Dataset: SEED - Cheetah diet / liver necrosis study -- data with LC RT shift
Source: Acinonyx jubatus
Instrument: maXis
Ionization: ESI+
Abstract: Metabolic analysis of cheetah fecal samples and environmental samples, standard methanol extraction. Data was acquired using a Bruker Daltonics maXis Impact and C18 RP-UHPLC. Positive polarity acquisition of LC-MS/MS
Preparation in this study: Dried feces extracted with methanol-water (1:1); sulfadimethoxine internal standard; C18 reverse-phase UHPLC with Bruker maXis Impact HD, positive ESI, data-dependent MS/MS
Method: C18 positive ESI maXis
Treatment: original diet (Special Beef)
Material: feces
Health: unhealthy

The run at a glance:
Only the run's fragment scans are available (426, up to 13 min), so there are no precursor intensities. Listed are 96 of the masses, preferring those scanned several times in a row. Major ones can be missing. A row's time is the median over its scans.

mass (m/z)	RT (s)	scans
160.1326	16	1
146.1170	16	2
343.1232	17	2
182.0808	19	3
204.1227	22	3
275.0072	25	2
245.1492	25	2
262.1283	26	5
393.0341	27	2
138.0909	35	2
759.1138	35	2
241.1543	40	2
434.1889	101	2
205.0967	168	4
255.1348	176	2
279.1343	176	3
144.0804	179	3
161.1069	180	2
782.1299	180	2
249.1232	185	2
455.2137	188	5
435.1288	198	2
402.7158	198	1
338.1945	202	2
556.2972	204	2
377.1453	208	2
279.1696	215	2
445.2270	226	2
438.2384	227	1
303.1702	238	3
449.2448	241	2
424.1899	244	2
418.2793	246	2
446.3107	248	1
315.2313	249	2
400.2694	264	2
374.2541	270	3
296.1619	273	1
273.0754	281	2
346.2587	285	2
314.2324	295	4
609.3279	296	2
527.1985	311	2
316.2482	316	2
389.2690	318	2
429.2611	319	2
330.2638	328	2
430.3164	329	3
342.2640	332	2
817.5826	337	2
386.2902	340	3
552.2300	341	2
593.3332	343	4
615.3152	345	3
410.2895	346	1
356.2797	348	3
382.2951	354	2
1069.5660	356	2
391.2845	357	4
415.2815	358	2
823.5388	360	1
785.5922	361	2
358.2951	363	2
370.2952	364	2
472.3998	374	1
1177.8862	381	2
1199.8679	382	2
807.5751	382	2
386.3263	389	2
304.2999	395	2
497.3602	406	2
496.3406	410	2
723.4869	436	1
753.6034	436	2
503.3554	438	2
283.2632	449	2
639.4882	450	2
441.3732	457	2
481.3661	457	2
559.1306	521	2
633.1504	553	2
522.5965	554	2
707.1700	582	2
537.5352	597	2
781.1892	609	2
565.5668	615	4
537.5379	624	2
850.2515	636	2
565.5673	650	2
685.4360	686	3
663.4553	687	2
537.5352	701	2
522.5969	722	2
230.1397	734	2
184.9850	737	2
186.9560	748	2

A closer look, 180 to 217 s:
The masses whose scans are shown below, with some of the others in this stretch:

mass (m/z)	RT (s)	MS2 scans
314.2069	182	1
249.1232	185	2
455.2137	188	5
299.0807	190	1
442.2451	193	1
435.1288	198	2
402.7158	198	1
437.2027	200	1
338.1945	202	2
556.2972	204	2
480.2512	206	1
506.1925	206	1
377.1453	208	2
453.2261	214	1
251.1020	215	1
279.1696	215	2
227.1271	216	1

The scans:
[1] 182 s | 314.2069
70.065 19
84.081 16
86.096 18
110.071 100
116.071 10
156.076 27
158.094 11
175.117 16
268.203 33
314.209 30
The ion is C15H28N3O4+. Another ion of the same compound would help confirm this. (p = 0.91).
Fragment ions:
- m/z 70.065 C4H8N+
- m/z 84.081 C5H10N+
- m/z 86.096 C5H12N+
- m/z 110.071 C5H8N3+
- m/z 116.071 C5H10NO2+ (C10H18N2O2 lost)
- m/z 156.076 C6H10N3O2+ (C9H18O2 lost)
- m/z 314.209 C15H28N3O4+ precursor

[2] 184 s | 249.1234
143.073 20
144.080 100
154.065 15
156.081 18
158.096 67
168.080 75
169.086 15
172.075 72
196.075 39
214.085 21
C13H17N2O3+; most likely C13H16N2O3 as [M+H]+. No structure assigned. (p = 0.82).
Possible structures for C13H16N2O3 [M+H]+ (probability):
- 2-amino-3-[2-(2-hydroxyethyl)-1H-indol-3-yl]propanoic acid, NC(Cc1c(CCO)[nH]c2ccccc12)C(=O)O (0.26)
- NC(CC12COCC1Nc1ccccc12)C(=O)O (0.06)
- NC(CC12CCOC1Nc1ccccc12)C(=O)O (0.04)
- NC(CC12OCCC1Nc1ccccc12)C(=O)O (0.04)
- not listed (0.60)
Fragment ions:
- m/z 143.073 C10H9N+•
- m/z 144.080 C10H10N+ (C3H7NO3 lost)
- m/z 154.065 C11H8N+
- m/z 156.081 C11H10N+ (C2H7NO3 lost)
- m/z 158.096 C11H12N+ (C2H5NO3 lost)
- m/z 168.080 C12H10N+
- m/z 172.075 C11H10NO+ (C2H7NO2 lost)
- m/z 196.075 C13H10NO+ (2 H2O + NH3 lost)
- m/z 214.085 C13H12NO2+ (H2O + NH3 lost)

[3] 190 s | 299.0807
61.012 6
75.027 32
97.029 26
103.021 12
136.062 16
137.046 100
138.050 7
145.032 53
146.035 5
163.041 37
[M+H]+ of 5'-Methylthioinosine (C11H14N4O4S); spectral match. C1(O)C(O)C(CSC)OC1n1cnc2c(=O)[nH]cnc21.
Fragment ions:
- m/z 75.027 C3H7S+
- m/z 97.029 C5H5O2+
- m/z 103.021 C4H7OS+ (C7H8N4O3 lost)
- m/z 137.046 C5H5N4O+ (C6H10O3S lost)
- m/z 145.032 C6H9O2S+ (C5H6N4O2 lost)
- m/z 163.041 C6H11O3S+ (C5H4N4O lost)

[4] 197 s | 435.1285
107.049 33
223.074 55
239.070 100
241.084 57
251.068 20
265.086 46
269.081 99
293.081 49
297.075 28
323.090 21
C21H23O10+; most likely C21H22O10 as [M+H]+. No structure assigned. (p = 0.98).
Possible structures for C21H22O10 [M+H]+ (probability):
- O=C1c2ccc(O)c(C3OC(CO)C(O)C(O)C3O)c2OC1(O)Cc1ccc(O)cc1 (0.24)
- not listed (0.76)
Fragment ions:
- m/z 107.049 C7H7O+
- m/z 223.074 C15H11O2+
- m/z 239.070 C15H11O3+ (C6H12O7 lost)
- m/z 265.086 C17H13O3+ (C4H10O7 lost)
- m/z 269.081 C16H13O4+ (C5H10O6 lost)
- m/z 293.081 C18H13O4+
- m/z 297.075 C17H13O5+ (C4H10O5 lost)
- m/z 323.090 C19H15O5+

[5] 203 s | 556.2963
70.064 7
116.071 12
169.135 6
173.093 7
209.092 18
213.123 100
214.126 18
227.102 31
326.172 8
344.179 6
C25H42N5O9+; most likely C25H41N5O9 as [M+H]+. No structure assigned. (p = 0.96).
Possible structures for C25H41N5O9 [M+H]+ (probability):
- CC(=O)NC(C(=O)NC(C(=O)NC(C(=O)N1CCCC1C(=O)N1CCCC1C(=O)O)C(C)C)C(C)O)C(C)O (in silico) (0.21)
- not listed (0.79)
Fragment ions:
- m/z 116.071 C5H10NO2+
- m/z 209.092 C10H13N2O3+
- m/z 213.123 C10H17N2O3+
- m/z 227.102 C10H15N2O4+

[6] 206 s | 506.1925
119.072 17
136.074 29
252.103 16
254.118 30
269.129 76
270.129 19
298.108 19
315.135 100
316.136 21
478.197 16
C27H28N3O7+; most likely C27H27N3O7 as [M+H]+. No structure assigned. (p = 0.97). Class: Carboxylic acids and derivatives.
Possible structures for C27H27N3O7 [M+H]+ (probability):
- NC1Cc2ccc(O)c(c2)Oc2ccc(cc2)CC(C(=O)O)NC(=O)C(Cc2ccc(O)cc2)NC1=O (in silico) (0.14)
- NC1Cc2ccc(cc2)Oc2cc(ccc2O)CC(C(=O)O)N=C(O)C(Cc2ccc(O)cc2)N=C1O (in silico) (0.03)
- not listed (0.83)
Fragment ions:
- m/z 119.072 C8H9N+•
- m/z 136.074 C8H10NO+
- m/z 254.118 C16H16NO2+
- m/z 269.129 C16H17N2O2+
- m/z 298.108 C17H16NO4+
- m/z 315.135 C20H17N3O+•
- m/z 478.197 C26H28N3O6+ (CO lost)

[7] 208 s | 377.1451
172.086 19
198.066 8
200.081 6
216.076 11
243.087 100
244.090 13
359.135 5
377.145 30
C17H20N4O6, seen as [M+H]+. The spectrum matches Riboflavin, Cc1cc2nc3c(=O)[nH]c(=O)nc-3n(CC(O)C(O)C(O)CO)c2cc1C (MSI level 2).
Fragment ions:
- m/z 172.086 C10H10N3+
- m/z 198.066 C11H8N3O+ (C6H13NO5 lost)
- m/z 200.081 C11H10N3O+ (C6H11NO5 lost)
- m/z 243.087 C12H11N4O2+ (C5H10O4 lost)
- m/z 359.135 C17H19N4O5+ (H2O lost)
- m/z 377.145 C17H21N4O6+ precursor

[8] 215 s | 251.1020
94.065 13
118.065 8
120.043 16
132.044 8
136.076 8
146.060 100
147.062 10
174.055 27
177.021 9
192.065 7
[M+H]+ of C12H14N2O4; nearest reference C(CC(=O)c1ccccc1N)(NC(C)=O)C(=O)O, or a close isomer.
Fragment ions:
- m/z 94.065 C6H8N+ (C6H7NO4 lost)
- m/z 120.043 C7H6NO+ (C5H9NO3 lost)
- m/z 132.044 C8H6NO+ (C4H9NO3 lost)
- m/z 136.076 C8H10NO+ (C4H5NO3 lost)
- m/z 146.060 C9H8NO+ (C3H7NO3 lost)
- m/z 174.055 C10H8NO2+ (C2H7NO2 lost)
- m/z 192.065 C10H10NO3+ (C2H5NO lost)

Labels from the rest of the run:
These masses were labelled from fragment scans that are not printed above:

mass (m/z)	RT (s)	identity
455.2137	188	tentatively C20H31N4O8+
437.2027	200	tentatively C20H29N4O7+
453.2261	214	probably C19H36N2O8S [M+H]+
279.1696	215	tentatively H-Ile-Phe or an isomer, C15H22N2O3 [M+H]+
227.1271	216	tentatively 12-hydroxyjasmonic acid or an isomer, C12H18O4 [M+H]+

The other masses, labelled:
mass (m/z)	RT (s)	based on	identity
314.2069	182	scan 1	probably C15H28N3O4+
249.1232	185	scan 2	probably C13H16N2O3 [M+H]+
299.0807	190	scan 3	putatively 5'-Methylthioinosine, C11H14N4O4S [M+H]+
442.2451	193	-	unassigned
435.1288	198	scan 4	probably C21H22O10 [M+H]+
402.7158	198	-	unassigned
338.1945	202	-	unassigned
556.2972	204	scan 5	probably C25H41N5O9 [M+H]+
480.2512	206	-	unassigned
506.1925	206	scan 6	probably C27H27N3O7 [M+H]+
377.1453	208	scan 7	putatively Riboflavin, C17H20N4O6 [M+H]+
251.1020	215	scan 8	tentatively CC(=O)NC(CC(=O)c1ccccc1N)C(=O)O or an isomer, C12H14N2O4 [M+H]+